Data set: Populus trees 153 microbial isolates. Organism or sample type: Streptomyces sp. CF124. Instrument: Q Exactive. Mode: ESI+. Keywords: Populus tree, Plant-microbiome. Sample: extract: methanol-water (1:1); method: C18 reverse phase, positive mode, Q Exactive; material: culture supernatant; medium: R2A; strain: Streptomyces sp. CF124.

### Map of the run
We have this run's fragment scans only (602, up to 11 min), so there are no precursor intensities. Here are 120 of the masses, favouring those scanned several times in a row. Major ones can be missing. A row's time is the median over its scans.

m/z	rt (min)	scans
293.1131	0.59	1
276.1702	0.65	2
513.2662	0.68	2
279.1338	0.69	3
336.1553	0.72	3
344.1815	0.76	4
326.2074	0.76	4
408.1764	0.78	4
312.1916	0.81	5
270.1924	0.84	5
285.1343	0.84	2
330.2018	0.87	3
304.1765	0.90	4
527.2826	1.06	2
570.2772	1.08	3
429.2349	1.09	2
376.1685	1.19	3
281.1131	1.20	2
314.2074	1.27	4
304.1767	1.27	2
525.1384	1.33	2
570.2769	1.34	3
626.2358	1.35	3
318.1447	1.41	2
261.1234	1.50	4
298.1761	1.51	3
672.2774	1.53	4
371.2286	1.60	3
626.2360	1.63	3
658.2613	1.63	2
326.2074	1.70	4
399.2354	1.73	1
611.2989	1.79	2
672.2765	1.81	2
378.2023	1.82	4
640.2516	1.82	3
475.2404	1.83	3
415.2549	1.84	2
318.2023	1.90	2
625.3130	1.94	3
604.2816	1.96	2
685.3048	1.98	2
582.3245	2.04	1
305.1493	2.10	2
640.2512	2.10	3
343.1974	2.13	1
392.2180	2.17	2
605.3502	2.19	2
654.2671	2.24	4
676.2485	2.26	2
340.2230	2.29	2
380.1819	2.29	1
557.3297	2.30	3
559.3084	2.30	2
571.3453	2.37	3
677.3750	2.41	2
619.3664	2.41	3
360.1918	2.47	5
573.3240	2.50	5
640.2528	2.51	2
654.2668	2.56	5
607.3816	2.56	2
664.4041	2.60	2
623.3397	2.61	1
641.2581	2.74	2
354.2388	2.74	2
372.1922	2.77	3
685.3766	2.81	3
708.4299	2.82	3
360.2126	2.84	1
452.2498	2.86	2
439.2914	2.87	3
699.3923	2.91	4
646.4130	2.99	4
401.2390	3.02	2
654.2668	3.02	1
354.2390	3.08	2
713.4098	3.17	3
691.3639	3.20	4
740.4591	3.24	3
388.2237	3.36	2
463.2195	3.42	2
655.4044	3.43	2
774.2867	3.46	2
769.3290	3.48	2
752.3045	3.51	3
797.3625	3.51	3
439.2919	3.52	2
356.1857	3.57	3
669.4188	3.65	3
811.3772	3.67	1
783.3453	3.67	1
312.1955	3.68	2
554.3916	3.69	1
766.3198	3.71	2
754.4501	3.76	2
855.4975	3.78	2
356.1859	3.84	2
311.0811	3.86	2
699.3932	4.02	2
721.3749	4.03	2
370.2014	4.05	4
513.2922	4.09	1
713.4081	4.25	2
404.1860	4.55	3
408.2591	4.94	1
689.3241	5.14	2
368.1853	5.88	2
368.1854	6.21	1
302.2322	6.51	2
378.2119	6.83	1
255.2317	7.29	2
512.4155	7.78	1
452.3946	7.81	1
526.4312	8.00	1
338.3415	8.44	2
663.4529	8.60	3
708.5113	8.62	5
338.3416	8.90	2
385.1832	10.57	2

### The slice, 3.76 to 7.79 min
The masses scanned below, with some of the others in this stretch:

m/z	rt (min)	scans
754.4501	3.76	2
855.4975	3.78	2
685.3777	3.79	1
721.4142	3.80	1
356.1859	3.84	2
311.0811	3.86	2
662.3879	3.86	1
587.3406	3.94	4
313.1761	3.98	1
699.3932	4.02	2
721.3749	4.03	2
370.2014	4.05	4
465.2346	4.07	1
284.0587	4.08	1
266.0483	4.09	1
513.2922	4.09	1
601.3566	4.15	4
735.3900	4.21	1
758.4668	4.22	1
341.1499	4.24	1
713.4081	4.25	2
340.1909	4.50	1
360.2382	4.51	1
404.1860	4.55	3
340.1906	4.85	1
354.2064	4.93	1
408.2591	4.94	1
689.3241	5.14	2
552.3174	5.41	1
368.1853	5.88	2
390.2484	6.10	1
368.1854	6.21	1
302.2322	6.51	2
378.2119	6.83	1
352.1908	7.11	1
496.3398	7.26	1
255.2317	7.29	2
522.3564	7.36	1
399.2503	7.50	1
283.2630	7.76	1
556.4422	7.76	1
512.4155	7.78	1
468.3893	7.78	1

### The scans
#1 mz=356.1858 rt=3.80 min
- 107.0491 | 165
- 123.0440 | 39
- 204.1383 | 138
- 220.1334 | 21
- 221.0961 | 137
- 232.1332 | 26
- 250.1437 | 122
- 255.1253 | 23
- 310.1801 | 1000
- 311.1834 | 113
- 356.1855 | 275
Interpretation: Composition C21H26NO4+; not identified further. Class: Carboxylic acids and derivatives.
Peak formulas, by exact mass: m/z 107.0491 C7H7O+ | m/z 204.1383 C13H18NO+ | m/z 221.0961 C16H13O+ | m/z 250.1437 C14H20NO3+ | m/z 310.1801 C20H24NO2+ (CH2O2 lost) | m/z 356.1855 C21H26NO4+ (precursor)

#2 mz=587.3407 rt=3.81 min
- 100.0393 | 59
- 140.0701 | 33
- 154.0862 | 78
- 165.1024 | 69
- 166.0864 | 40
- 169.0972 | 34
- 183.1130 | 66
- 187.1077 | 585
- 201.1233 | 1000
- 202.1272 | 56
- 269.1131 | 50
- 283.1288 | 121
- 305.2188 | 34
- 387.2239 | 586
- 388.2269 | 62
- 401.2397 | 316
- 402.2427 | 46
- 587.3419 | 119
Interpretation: [M+H]+, C26H46N6O9, O=C1CCC(=O)N(O)CCCCCNC(=O)CCC(=O)N(O)CCCCNC(=O)CCC(=O)N(O)CCCCCN1, desmethylenylnocardamine [level 2].
Peak formulas, by exact mass: m/z 100.0393 C4H6NO2+ | m/z 140.0701 C7H10NO2+ | m/z 154.0862 C8H12NO2+ | m/z 165.1024 C9H13N2O+ | m/z 166.0864 C9H12NO2+ | m/z 169.0972 C8H13N2O2+ | m/z 183.1130 C9H15N2O2+ | m/z 187.1077 C8H15N2O3+ | m/z 201.1233 C9H17N2O3+ | m/z 269.1131 C12H17N2O5+ | m/z 283.1288 C13H19N2O5+ | m/z 305.2188 C13H29N4O4+ | m/z 387.2239 C17H31N4O6+ | m/z 401.2397 C18H33N4O6+ | m/z 587.3419 C26H47N6O9+ (precursor)

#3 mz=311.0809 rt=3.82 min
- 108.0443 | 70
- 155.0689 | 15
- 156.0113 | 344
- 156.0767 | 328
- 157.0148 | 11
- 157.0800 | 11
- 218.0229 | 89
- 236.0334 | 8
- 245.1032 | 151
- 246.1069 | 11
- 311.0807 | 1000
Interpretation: Neutral formula C12H14N4O4S ([M+H]+); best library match Sulfadimethoxine, SMILES COc1cc(NS(=O)(=O)c2ccc(N)cc2)nc(OC)n1. Compound class: Benzene and substituted derivatives.
Peak formulas, by exact mass: m/z 108.0443 C6H6NO+ | m/z 156.0113 C6H6NO2S+ | m/z 156.0767 C6H10N3O2+ | m/z 218.0229 C6H8N3O4S+ (C6H7N lost) | m/z 245.1032 C12H13N4O2+ (H2O2S lost) | m/z 311.0807 C12H15N4O4S+ (precursor)

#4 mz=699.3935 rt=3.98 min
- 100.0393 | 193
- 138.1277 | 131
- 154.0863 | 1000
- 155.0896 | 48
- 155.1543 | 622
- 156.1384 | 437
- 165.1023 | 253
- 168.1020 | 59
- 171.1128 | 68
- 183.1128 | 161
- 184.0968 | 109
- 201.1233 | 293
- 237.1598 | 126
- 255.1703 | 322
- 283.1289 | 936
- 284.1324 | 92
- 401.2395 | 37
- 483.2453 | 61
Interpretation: Fragments with one fitting formula: 171.1128 C8H15N2O2+, 165.1023 C9H13N2O+, 156.1384 C9H18NO+, 155.1543 C9H19N2+, 154.0863 C8H12NO2+, 138.1277 C9H16N+, 100.0393 C4H6NO2+. No confident formula. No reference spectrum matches.

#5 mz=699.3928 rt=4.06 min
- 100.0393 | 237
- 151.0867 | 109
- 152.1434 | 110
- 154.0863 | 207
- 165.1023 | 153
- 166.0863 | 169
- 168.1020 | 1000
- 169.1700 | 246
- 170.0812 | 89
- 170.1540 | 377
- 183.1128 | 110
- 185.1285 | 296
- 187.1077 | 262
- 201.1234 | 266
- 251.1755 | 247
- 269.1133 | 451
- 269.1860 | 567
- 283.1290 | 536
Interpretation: Fragments with one fitting formula: 170.1540 C10H20NO+, 170.0812 C8H12NO3+, 169.1700 C10H21N2+, 165.1023 C9H13N2O+, 154.0863 C8H12NO2+, 152.1434 C10H18N+, 151.0867 C8H11N2O+, 100.0393 C4H6NO2+. No confident formula. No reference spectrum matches.

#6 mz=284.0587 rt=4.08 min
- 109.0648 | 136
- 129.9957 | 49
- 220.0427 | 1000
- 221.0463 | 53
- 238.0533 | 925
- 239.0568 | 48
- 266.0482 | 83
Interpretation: Likely formula C12H13NO5S ([M+H]+, ion C12H14NO5S+).
Peak formulas, by exact mass: m/z 109.0648 C7H9O+ | m/z 129.9957 C4H4NO2S+ | m/z 220.0427 C11H10NO2S+ (CH2O2 + H2O lost) | m/z 238.0533 C11H12NO3S+ (CH2O2 lost) | m/z 266.0482 C12H12NO4S+ (H2O lost)

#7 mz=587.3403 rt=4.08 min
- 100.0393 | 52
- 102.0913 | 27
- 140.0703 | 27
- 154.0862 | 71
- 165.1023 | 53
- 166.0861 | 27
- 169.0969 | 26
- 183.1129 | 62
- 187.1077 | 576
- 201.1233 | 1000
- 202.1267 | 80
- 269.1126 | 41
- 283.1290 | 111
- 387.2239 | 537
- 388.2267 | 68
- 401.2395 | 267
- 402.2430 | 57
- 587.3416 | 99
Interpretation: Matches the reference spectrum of desmethylenylnocardamine. Formula C26H46N6O9, ion [M+H]+, structure O=C1CCC(=O)N(O)CCCCCNC(=O)CCC(=O)N(O)CCCCNC(=O)CCC(=O)N(O)CCCCCN1. Compound class: Phenylpropanoids and polyketides > Macrolactams.
Peak formulas, by exact mass: m/z 100.0393 C4H6NO2+ | m/z 102.0913 C5H12NO+ | m/z 140.0703 C7H10NO2+ | m/z 154.0862 C8H12NO2+ | m/z 165.1023 C9H13N2O+ | m/z 166.0861 C9H12NO2+ | m/z 169.0969 C8H13N2O2+ | m/z 183.1129 C9H15N2O2+ | m/z 187.1077 C8H15N2O3+ | m/z 201.1233 C9H17N2O3+ | m/z 269.1126 C12H17N2O5+ | m/z 283.1290 C13H19N2O5+ | m/z 387.2239 C17H31N4O6+ | m/z 401.2395 C18H33N4O6+ | m/z 587.3416 C26H47N6O9+ (precursor)

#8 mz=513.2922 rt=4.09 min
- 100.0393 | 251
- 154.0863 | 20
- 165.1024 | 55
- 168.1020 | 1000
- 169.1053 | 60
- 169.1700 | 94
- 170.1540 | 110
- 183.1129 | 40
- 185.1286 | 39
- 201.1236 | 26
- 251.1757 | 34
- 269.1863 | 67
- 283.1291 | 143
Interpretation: Fragments with one fitting formula: 170.1540 C10H20NO+, 169.1700 C10H21N2+, 165.1024 C9H13N2O+, 100.0393 C4H6NO2+. Tentative formulas, best first: C24H41N4O8+ 0.13. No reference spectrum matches.

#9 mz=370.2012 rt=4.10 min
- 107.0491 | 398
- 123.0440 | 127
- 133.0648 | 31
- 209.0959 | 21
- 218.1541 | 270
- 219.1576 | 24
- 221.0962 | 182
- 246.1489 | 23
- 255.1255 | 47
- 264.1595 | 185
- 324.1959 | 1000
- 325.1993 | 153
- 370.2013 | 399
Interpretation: Composition C22H28NO4+; not identified further. Class: Carboxylic acids and derivatives.
Peak formulas, by exact mass: m/z 107.0491 C7H7O+ | m/z 123.0440 C7H7O2+ | m/z 218.1541 C14H20NO+ | m/z 221.0962 C16H13O+ | m/z 264.1595 C15H22NO3+ | m/z 324.1959 C21H26NO2+ (CH2O2 lost) | m/z 370.2013 C22H28NO4+ (precursor)

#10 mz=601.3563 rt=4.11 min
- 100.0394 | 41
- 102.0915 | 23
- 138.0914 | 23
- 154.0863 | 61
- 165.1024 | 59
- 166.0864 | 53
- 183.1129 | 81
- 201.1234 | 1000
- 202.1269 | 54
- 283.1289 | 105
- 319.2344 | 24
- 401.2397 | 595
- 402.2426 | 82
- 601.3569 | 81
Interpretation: deferrioxamine E, C27H48N6O9, [M+H]+, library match (level 2). SMILES C1CC(=O)NCCCCCN(O)C(=O)CCC(=O)NCCCCCN(O)C(=O)CCC(=O)NCCCCCN(O)C1=O.
Peak formulas, by exact mass: m/z 100.0394 C4H6NO2+ | m/z 102.0915 C5H12NO+ | m/z 138.0914 C8H12NO+ | m/z 154.0863 C8H12NO2+ | m/z 165.1024 C9H13N2O+ | m/z 166.0864 C9H12NO2+ | m/z 183.1129 C9H15N2O2+ | m/z 201.1234 C9H17N2O3+ | m/z 283.1289 C13H19N2O5+ | m/z 319.2344 C14H31N4O4+ | m/z 401.2397 C18H33N4O6+ | m/z 601.3569 C27H49N6O9+ (precursor)

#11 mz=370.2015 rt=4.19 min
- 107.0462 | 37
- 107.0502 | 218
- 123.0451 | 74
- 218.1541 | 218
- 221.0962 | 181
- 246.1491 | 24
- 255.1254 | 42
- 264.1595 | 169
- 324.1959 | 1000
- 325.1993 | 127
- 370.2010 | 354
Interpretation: Composition C22H28NO4+; not identified further. Class: Carboxylic acids and derivatives.
Peak formulas, by exact mass: m/z 218.1541 C14H20NO+ | m/z 221.0962 C16H13O+ | m/z 264.1595 C15H22NO3+ | m/z 324.1959 C21H26NO2+ (CH2O2 lost) | m/z 370.2010 C22H28NO4+ (precursor)

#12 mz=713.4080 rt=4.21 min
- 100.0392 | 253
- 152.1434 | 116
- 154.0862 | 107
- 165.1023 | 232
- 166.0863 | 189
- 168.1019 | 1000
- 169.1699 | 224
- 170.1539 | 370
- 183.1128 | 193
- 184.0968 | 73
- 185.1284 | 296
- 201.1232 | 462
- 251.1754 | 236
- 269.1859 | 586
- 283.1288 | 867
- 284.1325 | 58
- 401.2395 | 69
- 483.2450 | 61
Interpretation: Tentative formulas, best first: C33H57N6O11+ 0.56. The first would be C33H56N6O11 as [M+H]+. Assuming C33H57N6O11+: peaks explained: 483.2450 C22H35N4O8+, 283.1288 C13H19N2O5+, 269.1859 C14H25N2O3+, 251.1754 C14H23N2O2+, 201.1232 C9H17N2O3+, 185.1284 C9H17N2O2+, 184.0968 C9H14NO3+, 183.1128 C9H15N2O2+, 170.1539 C10H20NO+, 169.1699 C10H21N2+, 168.1019 C9H14NO2+, 166.0863 C9H12NO2+, 165.1023 C9H13N2O+, 154.0862 C8H12NO2+, 152.1434 C10H18N+, 100.0392 C4H6NO2+. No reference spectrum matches.

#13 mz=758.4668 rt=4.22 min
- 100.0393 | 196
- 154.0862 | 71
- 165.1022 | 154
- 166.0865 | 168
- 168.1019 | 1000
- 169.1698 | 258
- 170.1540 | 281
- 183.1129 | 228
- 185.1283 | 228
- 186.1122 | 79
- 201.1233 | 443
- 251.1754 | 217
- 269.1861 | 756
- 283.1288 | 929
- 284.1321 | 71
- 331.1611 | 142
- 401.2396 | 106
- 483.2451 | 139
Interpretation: Fragments with one fitting formula: 170.1540 C10H20NO+, 169.1698 C10H21N2+, 166.0865 C9H12NO2+, 165.1022 C9H13N2O+, 154.0862 C8H12NO2+, 100.0393 C4H6NO2+. No confident formula. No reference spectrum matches.

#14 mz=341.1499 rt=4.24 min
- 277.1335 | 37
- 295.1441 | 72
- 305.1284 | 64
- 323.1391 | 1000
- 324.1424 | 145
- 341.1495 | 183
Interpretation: Likely formula C19H20N2O4 ([M+H]+, ion C19H21N2O4+).
Peak formulas, by exact mass: m/z 295.1441 C18H19N2O2+ (CH2O2 lost) | m/z 305.1284 C19H17N2O2+ (2 H2O lost) | m/z 323.1391 C19H19N2O3+ (H2O lost) | m/z 341.1495 C19H21N2O4+ (precursor)
Possible structures for C19H20N2O4 [M+H]+ (probability): Nonocarboline C, CC(C)(O)CCCC(=O)c1nc(C(=O)O)cc2c1[nH]c1ccccc12 0.07 | Nonocarboline D, CC(O)CCCCC(=O)c1nc(C(=O)O)cc2c1[nH]c1ccccc12 0.07 | something else 0.86

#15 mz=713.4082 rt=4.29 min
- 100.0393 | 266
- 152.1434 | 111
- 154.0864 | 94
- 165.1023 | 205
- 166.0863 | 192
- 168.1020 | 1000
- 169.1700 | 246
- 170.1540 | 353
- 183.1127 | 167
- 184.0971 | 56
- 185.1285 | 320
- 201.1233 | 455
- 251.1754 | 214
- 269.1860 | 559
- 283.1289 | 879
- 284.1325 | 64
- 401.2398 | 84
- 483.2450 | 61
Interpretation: Tentative formulas, best first: C33H57N6O11+ 0.52. The first would be C33H56N6O11 as [M+H]+. Assuming C33H57N6O11+: assigned ions: 483.2450 C22H35N4O8+, 401.2398 C18H33N4O6+, 283.1289 C13H19N2O5+, 269.1860 C14H25N2O3+, 251.1754 C14H23N2O2+, 201.1233 C9H17N2O3+, 185.1285 C9H17N2O2+, 184.0971 C9H14NO3+, 183.1127 C9H15N2O2+, 170.1540 C10H20NO+, 169.1700 C10H21N2+, 168.1020 C9H14NO2+, 166.0863 C9H12NO2+, 165.1023 C9H13N2O+, 154.0864 C8H12NO2+, 152.1434 C10H18N+, 100.0393 C4H6NO2+. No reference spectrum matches.

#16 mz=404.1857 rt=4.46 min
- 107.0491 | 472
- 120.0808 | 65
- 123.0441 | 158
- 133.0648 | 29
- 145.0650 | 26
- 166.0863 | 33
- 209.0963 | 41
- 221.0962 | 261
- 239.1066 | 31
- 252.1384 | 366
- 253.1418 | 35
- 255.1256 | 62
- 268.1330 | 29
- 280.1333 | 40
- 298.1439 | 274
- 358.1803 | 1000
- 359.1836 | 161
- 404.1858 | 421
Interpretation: Likely formula C25H25NO4 ([M+H]+, ion C25H26NO4+).
Peak formulas, by exact mass: m/z 107.0491 C7H7O+ | m/z 120.0808 C8H10N+ | m/z 123.0441 C7H7O2+ | m/z 209.0963 C15H13O+ | m/z 221.0962 C16H13O+ | m/z 252.1384 C17H18NO+ | m/z 298.1439 C18H20NO3+ | m/z 358.1803 C24H24NO2+ (CH2O2 lost) | m/z 404.1858 C25H26NO4+ (precursor)

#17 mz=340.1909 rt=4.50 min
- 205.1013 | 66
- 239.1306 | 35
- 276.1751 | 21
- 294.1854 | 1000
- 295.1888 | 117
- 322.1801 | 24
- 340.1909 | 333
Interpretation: Composition C21H26NO3+; not identified further.
Peak formulas, by exact mass: m/z 205.1013 C16H13+ | m/z 294.1854 C20H24NO+ (CH2O2 lost) | m/z 340.1909 C21H26NO3+ (precursor)

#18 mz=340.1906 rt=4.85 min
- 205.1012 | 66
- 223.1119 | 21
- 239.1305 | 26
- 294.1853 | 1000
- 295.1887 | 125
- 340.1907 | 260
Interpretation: Composition C21H26NO3+; not identified further.
Peak formulas, by exact mass: m/z 205.1012 C16H13+ | m/z 294.1853 C20H24NO+ (CH2O2 lost) | m/z 340.1907 C21H26NO3+ (precursor)

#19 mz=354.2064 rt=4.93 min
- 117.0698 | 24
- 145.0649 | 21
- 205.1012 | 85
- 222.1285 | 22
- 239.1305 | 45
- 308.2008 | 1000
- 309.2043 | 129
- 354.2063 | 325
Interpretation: Composition C22H28NO3+; not identified further.
Peak formulas, by exact mass: m/z 205.1012 C16H13+ | m/z 308.2008 C21H26NO+ (CH2O2 lost) | m/z 354.2063 C22H28NO3+ (precursor)

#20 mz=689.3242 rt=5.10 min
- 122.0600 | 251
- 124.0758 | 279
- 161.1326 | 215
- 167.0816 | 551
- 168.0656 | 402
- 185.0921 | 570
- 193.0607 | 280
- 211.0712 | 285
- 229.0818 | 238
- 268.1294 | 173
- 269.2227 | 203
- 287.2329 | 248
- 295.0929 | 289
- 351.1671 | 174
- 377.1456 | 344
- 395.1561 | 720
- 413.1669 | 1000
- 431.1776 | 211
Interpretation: Fragments with one fitting formula: 168.0656 C8H10NO3+, 167.0816 C8H11N2O2+, 161.1326 C12H17+, 124.0758 C7H10NO+, 122.0600 C7H8NO+. No confident formula. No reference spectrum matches.

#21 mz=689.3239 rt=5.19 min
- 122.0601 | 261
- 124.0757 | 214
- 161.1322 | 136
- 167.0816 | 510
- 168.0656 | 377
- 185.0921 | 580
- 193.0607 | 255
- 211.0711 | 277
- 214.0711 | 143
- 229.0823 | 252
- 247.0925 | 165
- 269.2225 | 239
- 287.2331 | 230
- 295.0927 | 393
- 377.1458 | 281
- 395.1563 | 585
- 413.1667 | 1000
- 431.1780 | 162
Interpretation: Fragments with one fitting formula: 168.0656 C8H10NO3+, 167.0816 C8H11N2O2+, 161.1322 C12H17+, 124.0757 C7H10NO+, 122.0601 C7H8NO+. Tentative formulas, best first: C30H49N4O14+ 0.11. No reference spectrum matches.

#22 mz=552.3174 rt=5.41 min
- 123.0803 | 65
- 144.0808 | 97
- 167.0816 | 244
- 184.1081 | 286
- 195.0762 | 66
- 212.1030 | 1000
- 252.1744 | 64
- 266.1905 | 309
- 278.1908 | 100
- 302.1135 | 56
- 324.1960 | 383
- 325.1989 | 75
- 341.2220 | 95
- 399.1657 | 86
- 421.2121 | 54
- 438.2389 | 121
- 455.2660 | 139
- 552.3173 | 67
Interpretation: Tentative formulas, best first: C30H42N5O5+ 0.70. The first would be C30H41N5O5 as [M+H]+. Assuming C30H42N5O5+: fragments: 455.2660 C25H35N4O4+, 438.2389 C25H32N3O4+, 421.2121 C25H29N2O4+, 399.1657 C20H23N4O5+, 341.2220 C21H29N2O2+, 324.1960 C21H26NO2+, 302.1135 C15H16N3O4+, 278.1908 C20H24N+, 266.1905 C19H24N+, 252.1744 C18H22N+, 212.1030 C9H14N3O3+, 195.0762 C9H11N2O3+, 184.1081 C8H14N3O2+, 167.0816 C8H11N2O2+, 144.0808 C10H10N+, 123.0803 C8H11O+. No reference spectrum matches.

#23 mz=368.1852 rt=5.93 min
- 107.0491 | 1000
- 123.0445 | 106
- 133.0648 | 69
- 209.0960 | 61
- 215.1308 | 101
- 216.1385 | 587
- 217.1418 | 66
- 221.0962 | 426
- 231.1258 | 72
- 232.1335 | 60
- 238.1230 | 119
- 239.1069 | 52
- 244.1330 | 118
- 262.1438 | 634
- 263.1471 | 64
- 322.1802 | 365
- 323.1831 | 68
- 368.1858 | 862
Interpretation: Likely formula C22H25NO4 ([M+H]+, ion C22H26NO4+).
Peak formulas, by exact mass: m/z 107.0491 C7H7O+ | m/z 123.0445 C7H7O2+ | m/z 133.0648 C9H9O+ | m/z 209.0960 C15H13O+ | m/z 215.1308 C14H17NO+• | m/z 216.1385 C14H18NO+ | m/z 221.0962 C16H13O+ | m/z 232.1335 C14H18NO2+ | m/z 238.1230 C16H16NO+ | m/z 239.1069 C16H15O2+ | m/z 244.1330 C15H18NO2+ | m/z 262.1438 C15H20NO3+ | m/z 322.1802 C21H24NO2+ (CH2O2 lost) | m/z 368.1858 C22H26NO4+ (precursor)

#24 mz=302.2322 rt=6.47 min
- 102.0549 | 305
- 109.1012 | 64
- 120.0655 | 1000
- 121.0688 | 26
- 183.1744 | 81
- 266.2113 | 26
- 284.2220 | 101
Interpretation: Likely formula C16H31NO4 ([M+H]+, ion C16H32NO4+). Class: Carboxylic acids and derivatives.
Peak formulas, by exact mass: m/z 102.0549 C4H8NO2+ | m/z 109.1012 C8H13+ | m/z 120.0655 C4H10NO3+ | m/z 183.1744 C12H23O+ | m/z 284.2220 C16H30NO3+ (H2O lost)
Possible structures for C16H31NO4 [M+H]+ (probability): Thr-C12:0, CCCCCCCCCCCC(=O)NC(C(=O)O)C(C)O 0.21 | something else 0.79

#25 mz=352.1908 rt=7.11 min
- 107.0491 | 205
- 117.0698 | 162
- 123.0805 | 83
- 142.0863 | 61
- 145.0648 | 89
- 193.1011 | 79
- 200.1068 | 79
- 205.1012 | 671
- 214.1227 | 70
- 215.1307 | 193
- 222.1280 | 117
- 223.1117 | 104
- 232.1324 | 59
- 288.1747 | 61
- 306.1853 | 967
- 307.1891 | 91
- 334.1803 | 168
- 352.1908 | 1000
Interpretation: Composition C22H26NO3+; not identified further.
Peak formulas, by exact mass: m/z 107.0491 C7H7O+ | m/z 117.0698 C9H9+ | m/z 123.0805 C8H11O+ | m/z 142.0863 C7H12NO2+ | m/z 145.0648 C10H9O+ | m/z 193.1011 C15H13+ | m/z 200.1068 C13H14NO+ | m/z 205.1012 C16H13+ | m/z 214.1227 C14H16NO+ | m/z 215.1307 C14H17NO+• | m/z 222.1280 C16H16N+ | m/z 223.1117 C16H15O+ | m/z 232.1324 C14H18NO2+ | m/z 288.1747 C21H22N+ (CH2O2 + H2O lost) | m/z 306.1853 C21H24NO+ (CH2O2 lost) | m/z 334.1803 C22H24NO2+ (H2O lost) | m/z 352.1908 C22H26NO3+ (precursor)

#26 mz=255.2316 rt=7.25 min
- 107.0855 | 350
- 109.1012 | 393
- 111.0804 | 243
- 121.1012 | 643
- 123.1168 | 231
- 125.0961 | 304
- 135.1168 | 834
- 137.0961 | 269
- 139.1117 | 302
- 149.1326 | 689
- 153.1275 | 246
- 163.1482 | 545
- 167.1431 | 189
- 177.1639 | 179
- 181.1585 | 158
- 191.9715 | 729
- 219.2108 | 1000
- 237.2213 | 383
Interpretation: Composition C16H31O2+; not identified further.
Peak formulas, by exact mass: m/z 107.0855 C8H11+ | m/z 109.1012 C8H13+ | m/z 111.0804 C7H11O+ | m/z 121.1012 C9H13+ | m/z 123.1168 C9H15+ | m/z 125.0961 C8H13O+ | m/z 135.1168 C10H15+ | m/z 137.0961 C9H13O+ | m/z 139.1117 C9H15O+ | m/z 153.1275 C10H17O+ | m/z 167.1431 C11H19O+ (C5H12O lost) | m/z 177.1639 C13H21+ | m/z 181.1585 C12H21O+ (C4H10O lost) | m/z 219.2108 C16H27+ (2 H2O lost) | m/z 237.2213 C16H29O+ (H2O lost)

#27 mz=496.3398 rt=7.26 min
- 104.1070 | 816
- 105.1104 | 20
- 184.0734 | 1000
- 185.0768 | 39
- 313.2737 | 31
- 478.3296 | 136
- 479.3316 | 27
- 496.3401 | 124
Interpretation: Fragments are those of a lysophosphatidylcholine. Mass fits LPC 16:0, C24H50NO7P, as [M+H]+.
Peak formulas, by exact mass: m/z 104.1070 C5H14NO+ | m/z 184.0734 C5H15NO4P+ | m/z 478.3296 C24H49NO6P+ (H2O lost) | m/z 496.3401 C24H51NO7P+ (precursor)

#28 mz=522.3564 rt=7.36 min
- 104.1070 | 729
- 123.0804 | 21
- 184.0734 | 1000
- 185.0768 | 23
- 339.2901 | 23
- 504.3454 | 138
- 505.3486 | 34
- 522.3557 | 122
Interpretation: Level 3: LPC 18:1 | C26H52NO7P | [M+H]+.
Peak formulas, by exact mass: m/z 104.1070 C5H14NO+ | m/z 184.0734 C5H15NO4P+ | m/z 504.3454 C26H51NO6P+ (H2O lost) | m/z 522.3557 C26H53NO7P+ (precursor)

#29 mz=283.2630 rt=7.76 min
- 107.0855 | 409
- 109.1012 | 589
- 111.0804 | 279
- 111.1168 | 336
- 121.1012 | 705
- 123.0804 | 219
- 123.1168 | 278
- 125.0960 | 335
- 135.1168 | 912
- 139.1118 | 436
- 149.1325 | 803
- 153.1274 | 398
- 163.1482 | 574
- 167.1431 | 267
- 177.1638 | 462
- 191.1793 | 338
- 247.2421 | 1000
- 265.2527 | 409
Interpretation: Likely formula C18H34O2 ([M+H]+, ion C18H35O2+).
Peak formulas, by exact mass: m/z 107.0855 C8H11+ | m/z 109.1012 C8H13+ | m/z 111.0804 C7H11O+ | m/z 111.1168 C8H15+ | m/z 121.1012 C9H13+ | m/z 123.0804 C8H11O+ | m/z 123.1168 C9H15+ | m/z 125.0960 C8H13O+ | m/z 135.1168 C10H15+ | m/z 139.1118 C9H15O+ | m/z 149.1325 C11H17+ | m/z 153.1274 C10H17O+ | m/z 167.1431 C11H19O+ | m/z 247.2421 C18H31+ (2 H2O lost) | m/z 265.2527 C18H33O+ (H2O lost)

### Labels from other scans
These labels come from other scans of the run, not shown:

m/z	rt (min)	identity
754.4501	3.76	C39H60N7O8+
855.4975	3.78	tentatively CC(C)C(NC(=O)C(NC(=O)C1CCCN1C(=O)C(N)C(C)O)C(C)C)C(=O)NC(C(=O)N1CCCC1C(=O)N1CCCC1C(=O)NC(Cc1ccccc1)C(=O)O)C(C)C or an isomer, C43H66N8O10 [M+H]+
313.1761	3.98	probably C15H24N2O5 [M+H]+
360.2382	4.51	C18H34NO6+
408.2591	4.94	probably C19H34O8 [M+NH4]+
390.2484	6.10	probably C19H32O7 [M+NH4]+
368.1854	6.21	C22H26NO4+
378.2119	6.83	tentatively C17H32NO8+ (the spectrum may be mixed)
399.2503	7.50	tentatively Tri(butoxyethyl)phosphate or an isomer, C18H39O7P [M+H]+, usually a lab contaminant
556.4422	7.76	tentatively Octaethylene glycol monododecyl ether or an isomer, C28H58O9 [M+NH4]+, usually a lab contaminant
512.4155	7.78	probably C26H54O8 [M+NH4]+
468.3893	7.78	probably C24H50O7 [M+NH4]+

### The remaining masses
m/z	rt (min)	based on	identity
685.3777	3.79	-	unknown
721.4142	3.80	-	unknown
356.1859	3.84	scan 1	C21H26NO4+
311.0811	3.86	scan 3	putatively Sulfadimethoxine, C12H14N4O4S [M+H]+, often an added standard
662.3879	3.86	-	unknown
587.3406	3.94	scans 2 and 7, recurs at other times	putatively desmethylenylnocardamine, C26H46N6O9 [M+H]+ (perhaps background, or a peak's tail)
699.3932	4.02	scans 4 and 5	unknown
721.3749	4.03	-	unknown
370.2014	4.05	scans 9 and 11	C22H28NO4+
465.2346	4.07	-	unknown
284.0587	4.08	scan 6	probably C12H13NO5S [M+H]+
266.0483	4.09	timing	probably [M+H-H2O]+ of the molecule that gives 284.0587 (C12H13NO5S)
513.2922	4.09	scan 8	unknown
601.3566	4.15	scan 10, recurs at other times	putatively deferrioxamine E, C27H48N6O9 [M+H]+ (perhaps background, or a peak's tail)
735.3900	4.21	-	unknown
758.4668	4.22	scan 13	unknown
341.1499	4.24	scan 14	probably C19H20N2O4 [M+H]+
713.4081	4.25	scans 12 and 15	unknown
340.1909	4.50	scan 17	C21H26NO3+
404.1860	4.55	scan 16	probably C25H25NO4 [M+H]+
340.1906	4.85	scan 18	C21H26NO3+
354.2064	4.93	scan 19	C22H28NO3+
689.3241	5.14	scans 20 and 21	unknown
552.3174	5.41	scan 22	unknown
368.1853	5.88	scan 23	probably C22H25NO4 [M+H]+
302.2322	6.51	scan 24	probably C16H31NO4 [M+H]+
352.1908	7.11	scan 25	C22H26NO3+
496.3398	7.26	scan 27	LPC 16:0, C24H50NO7P [M+H]+
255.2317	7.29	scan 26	C16H31O2+
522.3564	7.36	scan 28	LPC 18:1, C26H52NO7P [M+H]+
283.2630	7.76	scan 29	probably C18H34O2 [M+H]+

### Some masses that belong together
- At 4.08 min, 2 masses probably come from one molecule, C12H13NO5S: 284.0587 [M+H]+ and 266.0483 [M+H-H2O]+.